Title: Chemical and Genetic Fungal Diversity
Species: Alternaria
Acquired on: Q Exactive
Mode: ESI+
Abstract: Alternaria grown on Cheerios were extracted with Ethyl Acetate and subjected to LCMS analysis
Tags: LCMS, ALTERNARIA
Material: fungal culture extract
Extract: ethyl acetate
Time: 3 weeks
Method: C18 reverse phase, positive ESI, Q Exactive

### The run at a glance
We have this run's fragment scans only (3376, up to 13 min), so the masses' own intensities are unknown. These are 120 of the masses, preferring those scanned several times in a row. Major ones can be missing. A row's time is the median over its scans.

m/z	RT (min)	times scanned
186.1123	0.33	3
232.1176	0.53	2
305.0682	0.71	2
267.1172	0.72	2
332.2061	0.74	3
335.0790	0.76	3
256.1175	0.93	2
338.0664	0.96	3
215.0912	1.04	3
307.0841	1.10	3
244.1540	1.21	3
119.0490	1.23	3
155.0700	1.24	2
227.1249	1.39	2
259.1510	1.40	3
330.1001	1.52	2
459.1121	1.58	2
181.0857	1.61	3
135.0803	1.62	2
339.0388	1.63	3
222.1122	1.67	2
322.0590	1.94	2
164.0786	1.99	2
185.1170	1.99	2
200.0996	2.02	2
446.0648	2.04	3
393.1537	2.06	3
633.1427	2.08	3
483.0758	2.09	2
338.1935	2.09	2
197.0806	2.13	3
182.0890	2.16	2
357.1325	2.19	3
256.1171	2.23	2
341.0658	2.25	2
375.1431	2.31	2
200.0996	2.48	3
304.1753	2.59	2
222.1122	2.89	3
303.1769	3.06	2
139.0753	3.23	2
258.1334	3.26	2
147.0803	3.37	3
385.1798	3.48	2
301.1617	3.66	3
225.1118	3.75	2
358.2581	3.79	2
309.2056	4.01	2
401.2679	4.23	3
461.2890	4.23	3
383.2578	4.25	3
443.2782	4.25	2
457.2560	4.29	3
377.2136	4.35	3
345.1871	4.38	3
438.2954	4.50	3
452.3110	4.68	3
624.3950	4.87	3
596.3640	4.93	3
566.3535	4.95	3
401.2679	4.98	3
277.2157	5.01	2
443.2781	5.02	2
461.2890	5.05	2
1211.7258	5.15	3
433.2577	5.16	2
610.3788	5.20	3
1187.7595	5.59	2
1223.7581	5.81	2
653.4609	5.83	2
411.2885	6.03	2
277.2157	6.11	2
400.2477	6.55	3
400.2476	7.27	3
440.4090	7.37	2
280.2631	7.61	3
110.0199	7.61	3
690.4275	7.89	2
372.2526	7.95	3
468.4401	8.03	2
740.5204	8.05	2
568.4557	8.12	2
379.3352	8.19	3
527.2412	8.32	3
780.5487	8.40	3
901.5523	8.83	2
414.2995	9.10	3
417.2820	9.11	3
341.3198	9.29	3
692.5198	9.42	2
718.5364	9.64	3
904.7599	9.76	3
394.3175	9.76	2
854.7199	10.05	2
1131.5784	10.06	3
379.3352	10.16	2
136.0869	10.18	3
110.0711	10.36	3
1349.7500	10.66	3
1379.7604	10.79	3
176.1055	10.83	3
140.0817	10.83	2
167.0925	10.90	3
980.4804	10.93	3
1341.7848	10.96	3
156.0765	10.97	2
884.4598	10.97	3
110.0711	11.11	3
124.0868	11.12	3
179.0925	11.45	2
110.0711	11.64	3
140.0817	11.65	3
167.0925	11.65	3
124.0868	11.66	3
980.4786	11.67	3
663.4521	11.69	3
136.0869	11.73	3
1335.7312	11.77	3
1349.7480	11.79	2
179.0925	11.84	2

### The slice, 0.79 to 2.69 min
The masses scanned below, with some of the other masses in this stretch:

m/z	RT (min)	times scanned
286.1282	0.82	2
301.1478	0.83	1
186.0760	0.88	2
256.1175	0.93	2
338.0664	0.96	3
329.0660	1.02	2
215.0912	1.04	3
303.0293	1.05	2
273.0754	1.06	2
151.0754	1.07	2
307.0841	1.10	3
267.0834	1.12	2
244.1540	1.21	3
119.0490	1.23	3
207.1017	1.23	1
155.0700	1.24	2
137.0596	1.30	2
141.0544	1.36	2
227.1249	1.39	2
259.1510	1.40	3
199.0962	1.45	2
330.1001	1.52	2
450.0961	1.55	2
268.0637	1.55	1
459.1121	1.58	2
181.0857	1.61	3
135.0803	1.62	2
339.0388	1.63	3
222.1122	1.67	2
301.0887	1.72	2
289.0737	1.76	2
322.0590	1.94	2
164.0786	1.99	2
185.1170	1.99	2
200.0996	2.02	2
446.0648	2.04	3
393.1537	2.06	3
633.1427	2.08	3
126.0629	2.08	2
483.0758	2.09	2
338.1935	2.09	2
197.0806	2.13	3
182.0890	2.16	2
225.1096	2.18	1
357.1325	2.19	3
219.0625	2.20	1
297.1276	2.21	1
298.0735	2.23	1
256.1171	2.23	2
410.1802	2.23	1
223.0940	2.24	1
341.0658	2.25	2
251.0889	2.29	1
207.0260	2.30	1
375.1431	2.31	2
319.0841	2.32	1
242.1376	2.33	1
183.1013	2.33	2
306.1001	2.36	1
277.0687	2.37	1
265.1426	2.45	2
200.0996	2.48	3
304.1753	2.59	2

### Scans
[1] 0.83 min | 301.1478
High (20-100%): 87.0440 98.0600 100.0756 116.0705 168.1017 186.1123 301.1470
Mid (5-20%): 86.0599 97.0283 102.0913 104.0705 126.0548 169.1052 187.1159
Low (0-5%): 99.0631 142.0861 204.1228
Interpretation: Best ion formula, uncertain: C14H22NO6+. What was isolated is the M+1 isotope of that ion.

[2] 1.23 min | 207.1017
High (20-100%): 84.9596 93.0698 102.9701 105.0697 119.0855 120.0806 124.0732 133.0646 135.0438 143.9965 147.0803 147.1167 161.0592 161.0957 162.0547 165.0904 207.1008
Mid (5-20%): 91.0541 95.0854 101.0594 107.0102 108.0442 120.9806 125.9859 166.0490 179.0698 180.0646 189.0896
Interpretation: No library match. Formula: undetermined. Losses from the precursor: C2H2O to 165.0904, CH2O2 to 161.0957, C2H6O to 161.0592, C2H4O2 to 147.0803. Small ions: 147.1167 C11H15+, 119.0855 C9H11+, 105.0697 C8H9+, 101.0594 C5H9O2+, 95.0854 C7H11+, 93.0698 C7H9+, 91.0541 C7H7+. Commonly read as 91.0541 (benzyl or tropylium), though other structures fit.

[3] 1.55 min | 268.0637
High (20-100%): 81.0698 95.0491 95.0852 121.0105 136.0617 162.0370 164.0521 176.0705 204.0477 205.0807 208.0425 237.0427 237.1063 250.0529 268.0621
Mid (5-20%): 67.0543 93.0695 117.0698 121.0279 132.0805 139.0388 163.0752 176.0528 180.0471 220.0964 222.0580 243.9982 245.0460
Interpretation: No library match. Formula: undetermined. Losses from the precursor: H2O to 250.0529, CH2O2 to 222.0580, C2H4O2 to 208.0425, CH2O2 + H2O to 204.0477. Small ions: 139.0388 C7H7O3+, 136.0617 C5H6N5+, 132.0805 C9H10N+, 117.0698 C9H9+, 95.0852 C7H11+, 95.0491 C6H7O+, 93.0695 C7H9+, 81.0698 C6H9+, 67.0543 C5H7+. Commonly read as 136.0617 (protonated adenine), though other structures fit.

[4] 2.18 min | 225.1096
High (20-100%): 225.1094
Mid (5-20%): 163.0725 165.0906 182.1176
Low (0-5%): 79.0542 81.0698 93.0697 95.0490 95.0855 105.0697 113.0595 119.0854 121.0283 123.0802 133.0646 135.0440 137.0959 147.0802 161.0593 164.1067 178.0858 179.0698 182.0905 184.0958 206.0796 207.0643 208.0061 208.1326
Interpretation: Best ion formula, uncertain: C10H18NaO4+.
Peak assignments: 79.0542: C6H7+; 81.0698: C6H9+; 93.0697: C7H9+; 95.0490: C6H7O+; 95.0855: C7H11+; 105.0697: C8H9+; 113.0595: C6H9O2+; 119.0854: C9H11+; 123.0802: C8H11O+; 133.0646: C9H9O+; 137.0959: C9H13O+; 147.0802: C10H11O+; 163.0725: C8H12NaO2+; 165.0906: C10H13O2+; 225.1094: C10H18NaO4+ precursor

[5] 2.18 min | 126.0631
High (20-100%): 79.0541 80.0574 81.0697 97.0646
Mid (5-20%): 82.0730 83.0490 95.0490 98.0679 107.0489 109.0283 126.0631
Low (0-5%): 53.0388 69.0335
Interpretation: Best ion formula, uncertain: C7H9O2+. What was isolated is the M+1 isotope of that ion.

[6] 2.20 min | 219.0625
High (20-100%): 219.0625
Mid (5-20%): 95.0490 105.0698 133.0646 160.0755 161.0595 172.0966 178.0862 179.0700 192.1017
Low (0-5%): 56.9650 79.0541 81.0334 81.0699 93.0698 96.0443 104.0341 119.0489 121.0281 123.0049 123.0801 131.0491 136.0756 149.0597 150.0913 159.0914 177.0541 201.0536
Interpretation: C10H12NaO4+; most likely C10H12O4 as [M+Na]+. No structure assigned.
Peak assignments: 79.0541: C6H7+; 81.0334: C5H5O+; 81.0699: C6H9+; 93.0698: C7H9+; 95.0490: C6H7O+; 105.0698: C8H9+; 119.0489: C8H7O+; 121.0281: C7H5O2+; 123.0049: C4H4NaO3+; 123.0801: C8H11O+; 131.0491: C9H7O+; 133.0646: C9H9O+; 149.0597: C9H9O2+; 161.0595: C10H9O2+; 177.0541: C10H9O3+; 179.0700: C10H11O3+; 219.0625: C10H12NaO4+ precursor

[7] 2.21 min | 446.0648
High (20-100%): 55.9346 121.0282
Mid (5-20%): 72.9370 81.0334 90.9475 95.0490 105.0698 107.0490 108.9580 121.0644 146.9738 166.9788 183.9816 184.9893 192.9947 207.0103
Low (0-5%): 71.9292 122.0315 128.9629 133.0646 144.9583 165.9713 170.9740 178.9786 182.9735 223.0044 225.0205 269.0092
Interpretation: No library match. Formula: undetermined. Small ions: 121.0644 C8H9O+, 107.0490 C7H7O+, 105.0698 C8H9+, 95.0490 C6H7O+, 81.0334 C5H5O+.

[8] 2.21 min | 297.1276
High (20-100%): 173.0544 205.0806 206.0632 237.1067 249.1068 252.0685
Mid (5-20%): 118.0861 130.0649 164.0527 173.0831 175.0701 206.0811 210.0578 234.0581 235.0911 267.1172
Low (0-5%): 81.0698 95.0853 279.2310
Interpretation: Best ion formula, uncertain: C9H18N6NaO4+. This scan alone may not settle the call.
Structure candidates for C9H18N6O4 [M+Na]+, most likely first: COCN(CO)c1nc(N)nc(N(CO)COC)n1 (in silico) 8%; COCN(COC)c1nc(N)nc(N(CO)CO)n1 5%; COCNc1nc(NCOC)nc(N(CO)CO)n1 4%; other 83%
Peak assignments: 118.0861: C5H12NO2+; 205.0806: C6H10N6NaO+; 235.0911: C7H12N6NaO2+; 237.1067: C7H14N6NaO2+; 249.1068: C8H14N6NaO2+; 267.1172: C8H16N6NaO3+

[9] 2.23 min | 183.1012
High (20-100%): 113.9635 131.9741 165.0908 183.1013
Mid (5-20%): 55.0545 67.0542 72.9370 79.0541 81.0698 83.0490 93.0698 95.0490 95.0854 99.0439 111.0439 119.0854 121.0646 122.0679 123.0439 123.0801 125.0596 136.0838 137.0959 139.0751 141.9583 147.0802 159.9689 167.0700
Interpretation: C10H15O3+; most likely C10H14O3 as [M+H]+. No structure assigned.
Peak assignments: 55.0545: C4H7+; 67.0542: C5H7+; 79.0541: C6H7+; 81.0698: C6H9+; 83.0490: C5H7O+; 93.0698: C7H9+; 95.0490: C6H7O+; 95.0854: C7H11+; 99.0439: C5H7O2+; 111.0439: C6H7O2+; 119.0854: C9H11+; 121.0646: C8H9O+; 123.0439: C7H7O2+; 123.0801: C8H11O+; 125.0596: C7H9O2+; 137.0959: C9H13O+; 139.0751: C8H11O2+; 147.0802: C10H11O+; 165.0908: C10H13O2+; 167.0700: C9H11O3+; 183.1013: C10H15O3+ precursor

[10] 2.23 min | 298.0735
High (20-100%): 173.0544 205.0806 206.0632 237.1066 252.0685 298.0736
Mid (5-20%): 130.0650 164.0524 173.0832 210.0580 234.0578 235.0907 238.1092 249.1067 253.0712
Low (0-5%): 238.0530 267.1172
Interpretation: C13H16NO5S+; most likely C13H15NO5S as [M+H]+. No structure assigned.
Peak assignments: 130.0650: C9H8N+; 164.0524: C9H10NS+; 206.0632: C11H12NOS+; 210.0580: C10H12NO2S+; 234.0578: C12H12NO2S+; 238.0530: C11H12NO3S+; 252.0685: C12H14NO3S+; 298.0736: C13H16NO5S+ precursor

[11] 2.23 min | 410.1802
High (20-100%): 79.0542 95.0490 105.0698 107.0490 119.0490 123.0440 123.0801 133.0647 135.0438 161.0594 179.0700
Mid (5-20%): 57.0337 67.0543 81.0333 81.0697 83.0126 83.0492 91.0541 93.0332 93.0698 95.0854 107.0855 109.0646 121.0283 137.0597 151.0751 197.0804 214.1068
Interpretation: Appears at about the same time as scan 6, and the two masses fit one molecule, C10H12O4, as [M+Na]+ there and [2M+NH4]+ here. The ion is then C20H28NO8+.
Structure candidates for C20H24O8 [M+NH4]+, most likely first: Vermiculine, CC(=O)CC1CCC(=O)C=CC(=O)OC(CC(C)=O)CCC(=O)C=CC(=O)O1 20%; Vermiculinic acid, CC(=O)C=CCCC(=O)C=CC(=O)OC(CCC(=O)C=CC(=O)O)CC(C)=O 13%; other 67%
Peak assignments: 57.0337: C3H5O+; 67.0543: C5H7+; 79.0542: C6H7+; 81.0333: C5H5O+; 81.0697: C6H9+; 83.0126: C4H3O2+; 83.0492: C5H7O+; 91.0541: C7H7+; 93.0332: C6H5O+; 93.0698: C7H9+; 95.0490: C6H7O+; 95.0854: C7H11+; 105.0698: C8H9+; 107.0490: C7H7O+; 107.0855: C8H11+; 109.0646: C7H9O+; 119.0490: C8H7O+; 121.0283: C7H5O2+; 123.0440: C7H7O2+; 123.0801: C8H11O+; 133.0647: C9H9O+; 135.0438: C8H7O2+; 137.0597: C8H9O2+; 151.0751: C9H11O2+; 161.0594: C10H9O2+; 179.0700: C10H11O3+; 197.0804: C10H13O4+; 214.1068: C10H16NO4+

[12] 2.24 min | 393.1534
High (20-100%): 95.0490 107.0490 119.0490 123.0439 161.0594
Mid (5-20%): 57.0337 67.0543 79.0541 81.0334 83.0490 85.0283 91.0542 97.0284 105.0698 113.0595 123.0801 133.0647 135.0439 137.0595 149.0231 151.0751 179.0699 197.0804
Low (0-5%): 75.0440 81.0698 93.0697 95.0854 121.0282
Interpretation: Best ion formula, uncertain: C20H25O8+.
Structure candidates, most likely first: Vermiculine, CC(=O)CC1CCC(=O)C=CC(=O)OC(CC(C)=O)CCC(=O)C=CC(=O)O1 as [M+H]+ 19%; Diplopyrone, CC(O)C1C=CC2OC(=O)C=CC2O1 as [2M+H]+ 10%; Diplobifuranylone D, CC(O)C1C=CC(C2C=CC(=O)O2)O1 as [2M+H]+ 3%; other 68%
Peak assignments: 57.0337: C3H5O+; 67.0543: C5H7+; 75.0440: C3H7O2+; 79.0541: C6H7+; 81.0334: C5H5O+; 81.0698: C6H9+; 83.0490: C5H7O+; 85.0283: C4H5O2+; 91.0542: C7H7+; 93.0697: C7H9+; 95.0490: C6H7O+; 95.0854: C7H11+; 97.0284: C5H5O2+; 105.0698: C8H9+; 107.0490: C7H7O+; 113.0595: C6H9O2+; 119.0490: C8H7O+; 121.0282: C7H5O2+; 123.0439: C7H7O2+; 123.0801: C8H11O+; 133.0647: C9H9O+; 135.0439: C8H7O2+; 137.0595: C8H9O2+; 149.0231: C8H5O3+; 151.0751: C9H11O2+; 161.0594: C10H9O2+; 179.0699: C10H11O3+; 197.0804: C10H13O4+

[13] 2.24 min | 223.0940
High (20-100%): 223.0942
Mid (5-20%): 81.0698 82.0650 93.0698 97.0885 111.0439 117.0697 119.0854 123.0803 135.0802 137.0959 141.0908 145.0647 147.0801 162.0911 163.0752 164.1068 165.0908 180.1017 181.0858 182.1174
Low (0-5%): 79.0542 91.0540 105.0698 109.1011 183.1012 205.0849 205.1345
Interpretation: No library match. Formula: undetermined. Small ions: 141.0908 C8H13O2+, 137.0959 C9H13O+, 123.0803 C8H11O+, 111.0439 C6H7O2+, 109.1011 C8H13+, 93.0698 C7H9+, 82.0650 C5H8N+, 81.0698 C6H9+, 79.0542 C6H7+.

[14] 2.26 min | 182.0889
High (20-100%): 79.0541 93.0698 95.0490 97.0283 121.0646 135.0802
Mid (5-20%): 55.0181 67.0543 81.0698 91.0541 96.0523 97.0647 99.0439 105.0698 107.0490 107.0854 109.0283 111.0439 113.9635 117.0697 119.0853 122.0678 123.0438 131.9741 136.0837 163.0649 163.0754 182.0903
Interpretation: C10H13O3+; most likely C10H12O3 as [M+H]+. No structure assigned. What was isolated is the M+1 isotope of that ion.

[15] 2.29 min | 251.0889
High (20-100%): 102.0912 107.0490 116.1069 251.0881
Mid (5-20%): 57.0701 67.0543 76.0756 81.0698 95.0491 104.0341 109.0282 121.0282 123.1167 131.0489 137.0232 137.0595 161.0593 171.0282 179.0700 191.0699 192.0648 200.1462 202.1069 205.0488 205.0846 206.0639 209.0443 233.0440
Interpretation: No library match. Tentative formulas, best first: C7H16N4O4P+ 0.19. Losses from the precursor: CH2O2 to 205.0846. Small ions: 123.1167 C9H15+, 116.1069 C6H14NO+, 109.0282 C6H5O2+, 107.0490 C7H7O+, 104.0341 C3H6NO3+, 102.0912 C5H12NO+, 95.0491 C6H7O+, 81.0698 C6H9+, 76.0756 C3H10NO+, 67.0543 C5H7+, 57.0701 C4H9+.

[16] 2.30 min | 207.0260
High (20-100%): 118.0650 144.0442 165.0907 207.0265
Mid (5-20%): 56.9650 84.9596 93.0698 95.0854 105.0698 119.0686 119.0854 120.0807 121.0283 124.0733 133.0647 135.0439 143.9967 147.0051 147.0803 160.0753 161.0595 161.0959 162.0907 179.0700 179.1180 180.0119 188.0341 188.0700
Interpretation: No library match. Formula: undetermined. Losses from the precursor: C2H4O2 to 147.0051.

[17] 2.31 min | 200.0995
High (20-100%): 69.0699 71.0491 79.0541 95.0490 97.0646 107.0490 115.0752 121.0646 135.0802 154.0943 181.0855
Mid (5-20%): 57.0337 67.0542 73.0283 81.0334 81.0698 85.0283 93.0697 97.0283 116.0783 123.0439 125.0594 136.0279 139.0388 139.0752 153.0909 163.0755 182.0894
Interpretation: C10H15O4+; most likely C10H14O4 as [M+H]+. No structure assigned. What was isolated is the M+1 isotope of that ion.

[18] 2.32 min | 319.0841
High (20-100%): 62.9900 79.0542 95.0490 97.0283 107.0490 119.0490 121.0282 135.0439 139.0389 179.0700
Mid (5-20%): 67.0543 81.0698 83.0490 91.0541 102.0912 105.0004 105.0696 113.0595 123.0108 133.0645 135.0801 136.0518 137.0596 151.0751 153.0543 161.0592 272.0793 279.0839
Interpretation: Best ion formula, uncertain: C13H19O7S+.
Peak assignments: 62.9900: CH3OS+; 67.0543: C5H7+; 79.0542: C6H7+; 81.0698: C6H9+; 83.0490: C5H7O+; 91.0541: C7H7+; 95.0490: C6H7O+; 97.0283: C5H5O2+; 105.0004: C3H5O2S+; 105.0696: C8H9+; 107.0490: C7H7O+; 113.0595: C6H9O2+; 119.0490: C8H7O+; 121.0282: C7H5O2+; 123.0108: C3H7O3S+; 133.0645: C9H9O+; 135.0439: C8H7O2+; 135.0801: C9H11O+; 136.0518: C8H8O2+•; 137.0596: C8H9O2+; 139.0389: C7H7O3+; 151.0751: C9H11O2+; 153.0543: C8H9O3+; 161.0592: C10H9O2+; 179.0700: C10H11O3+

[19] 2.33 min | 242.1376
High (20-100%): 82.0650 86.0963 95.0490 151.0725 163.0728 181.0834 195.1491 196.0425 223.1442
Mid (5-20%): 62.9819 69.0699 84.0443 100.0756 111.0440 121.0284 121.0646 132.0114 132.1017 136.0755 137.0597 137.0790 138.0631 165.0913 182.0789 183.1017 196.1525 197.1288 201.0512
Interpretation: Best ion formula, uncertain: C12H20NO4+. This scan alone may not settle the call. Some main peaks are unassigned, so the spectrum may be mixed.

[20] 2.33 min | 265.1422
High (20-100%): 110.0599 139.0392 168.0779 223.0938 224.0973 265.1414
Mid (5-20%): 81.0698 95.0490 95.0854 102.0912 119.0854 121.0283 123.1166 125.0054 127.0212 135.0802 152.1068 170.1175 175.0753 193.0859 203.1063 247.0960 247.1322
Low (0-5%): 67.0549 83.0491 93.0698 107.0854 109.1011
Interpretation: Composition C15H21O4+; not identified further. This scan alone may not settle the call. Some main peaks are unassigned, so the spectrum may be mixed.

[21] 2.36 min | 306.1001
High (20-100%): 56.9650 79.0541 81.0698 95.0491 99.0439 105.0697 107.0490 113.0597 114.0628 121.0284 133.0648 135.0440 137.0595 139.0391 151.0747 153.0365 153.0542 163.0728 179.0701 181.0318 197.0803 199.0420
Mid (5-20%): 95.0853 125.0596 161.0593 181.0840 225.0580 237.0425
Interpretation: C12H20NO6S+; most likely C12H16O6S as [M+NH4]+. No structure assigned.
Peak assignments: 79.0541: C6H7+; 81.0698: C6H9+; 95.0491: C6H7O+; 95.0853: C7H11+; 99.0439: C5H7O2+; 105.0697: C8H9+; 107.0490: C7H7O+; 113.0597: C6H9O2+; 121.0284: C7H5O2+; 125.0596: C7H9O2+; 133.0648: C9H9O+; 135.0440: C8H7O2+; 137.0595: C8H9O2+; 139.0391: C7H7O3+; 151.0747: C9H11O2+; 153.0365: C8H9OS+; 153.0542: C8H9O3+; 161.0593: C10H9O2+; 179.0701: C10H11O3+; 181.0318: C9H9O2S+; 197.0803: C10H13O4+; 199.0420: C9H11O3S+; 225.0580: C11H13O3S+; 237.0425: C8H13O6S+

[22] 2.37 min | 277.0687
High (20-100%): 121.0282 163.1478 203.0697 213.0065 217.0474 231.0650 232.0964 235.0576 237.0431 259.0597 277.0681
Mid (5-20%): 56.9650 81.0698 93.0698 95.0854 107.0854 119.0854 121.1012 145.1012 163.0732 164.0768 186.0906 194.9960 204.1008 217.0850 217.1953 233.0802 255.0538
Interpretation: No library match. Formula: undetermined. Losses from the precursor: C2H2O to 235.0576, CO2 to 233.0802, C2H4O2 to 217.0474, C2H2O3 to 203.0697. Small ions: 121.1012 C9H13+, 119.0854 C9H11+, 107.0854 C8H11+, 95.0854 C7H11+, 93.0698 C7H9+, 81.0698 C6H9+.

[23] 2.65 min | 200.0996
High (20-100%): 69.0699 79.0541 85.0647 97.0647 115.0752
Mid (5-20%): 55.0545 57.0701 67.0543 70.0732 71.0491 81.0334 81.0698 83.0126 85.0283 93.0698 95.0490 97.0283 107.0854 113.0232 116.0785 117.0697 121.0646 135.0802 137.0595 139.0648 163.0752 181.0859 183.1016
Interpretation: C10H15O4+; most likely C10H14O4 as [M+H]+. No structure assigned. What was isolated is the M+1 isotope of that ion.

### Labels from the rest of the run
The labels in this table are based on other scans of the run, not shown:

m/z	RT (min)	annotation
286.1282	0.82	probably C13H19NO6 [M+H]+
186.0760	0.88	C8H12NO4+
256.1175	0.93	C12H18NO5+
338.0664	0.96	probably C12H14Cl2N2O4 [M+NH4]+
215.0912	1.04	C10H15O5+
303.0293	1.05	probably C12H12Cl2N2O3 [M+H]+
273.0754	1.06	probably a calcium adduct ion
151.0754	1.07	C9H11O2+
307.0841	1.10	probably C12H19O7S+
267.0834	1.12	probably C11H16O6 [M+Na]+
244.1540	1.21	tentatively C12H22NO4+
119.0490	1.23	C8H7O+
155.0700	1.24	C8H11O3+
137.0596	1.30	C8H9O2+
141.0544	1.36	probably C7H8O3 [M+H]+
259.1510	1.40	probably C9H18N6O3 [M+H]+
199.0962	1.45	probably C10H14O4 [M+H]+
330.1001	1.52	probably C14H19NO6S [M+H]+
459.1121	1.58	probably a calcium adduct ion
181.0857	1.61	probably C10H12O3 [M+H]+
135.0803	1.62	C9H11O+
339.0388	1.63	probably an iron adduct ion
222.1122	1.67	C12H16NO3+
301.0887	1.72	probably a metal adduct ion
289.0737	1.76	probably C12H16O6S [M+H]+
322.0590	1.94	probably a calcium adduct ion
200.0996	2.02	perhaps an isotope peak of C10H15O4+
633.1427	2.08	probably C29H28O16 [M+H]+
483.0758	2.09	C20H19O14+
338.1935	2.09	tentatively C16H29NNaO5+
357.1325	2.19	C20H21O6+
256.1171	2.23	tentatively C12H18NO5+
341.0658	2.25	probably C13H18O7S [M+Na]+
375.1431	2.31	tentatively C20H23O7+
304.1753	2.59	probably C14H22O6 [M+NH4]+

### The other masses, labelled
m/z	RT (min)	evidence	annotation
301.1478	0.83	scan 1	perhaps an isotope peak of C14H22NO6+
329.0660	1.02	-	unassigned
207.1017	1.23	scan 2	unassigned
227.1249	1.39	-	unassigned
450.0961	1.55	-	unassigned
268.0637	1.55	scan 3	unassigned
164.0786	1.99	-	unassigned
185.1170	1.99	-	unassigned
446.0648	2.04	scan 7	unassigned
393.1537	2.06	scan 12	tentatively C20H25O8+
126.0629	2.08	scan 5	perhaps an isotope peak of C7H9O2+
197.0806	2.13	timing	probably [M+H]+ of the molecule that gives 219.0625 (C10H12O4)
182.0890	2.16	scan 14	perhaps an isotope peak of C10H13O3+
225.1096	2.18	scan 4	tentatively C10H18NaO4+
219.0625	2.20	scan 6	probably C10H12O4 [M+Na]+
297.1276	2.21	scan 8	tentatively C9H18N6NaO4+
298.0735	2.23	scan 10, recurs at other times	probably C13H15NO5S [M+H]+ (perhaps background, or a peak's tail)
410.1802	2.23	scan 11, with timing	probably [2M+NH4]+ of the molecule that gives 219.0625 (C10H12O4)
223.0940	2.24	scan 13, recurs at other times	unassigned (perhaps background, or a peak's tail)
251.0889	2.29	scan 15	unassigned
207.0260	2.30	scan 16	unassigned
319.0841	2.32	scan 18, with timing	probably [M+H]+ of the molecule that gives 341.0658 (C13H18O7S)
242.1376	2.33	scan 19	tentatively C12H20NO4+ (the spectrum may be mixed)
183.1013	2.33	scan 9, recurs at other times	probably C10H14O3 [M+H]+ (perhaps background, or a peak's tail)
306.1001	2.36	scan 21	probably C12H16O6S [M+NH4]+
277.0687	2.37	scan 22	unassigned
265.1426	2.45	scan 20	probably C15H21O4+ (the spectrum may be mixed)
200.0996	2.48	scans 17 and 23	perhaps an isotope peak of C10H15O4+

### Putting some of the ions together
- At 2.20 min, 3 masses probably come from one molecule, C10H12O4: 219.0625 [M+Na]+, 197.0806 [M+H]+ and 410.1802 [2M+NH4]+.
- At 2.25 min, 2 masses probably come from one molecule, C13H18O7S: 341.0658 [M+Na]+ and 319.0841 [M+H]+.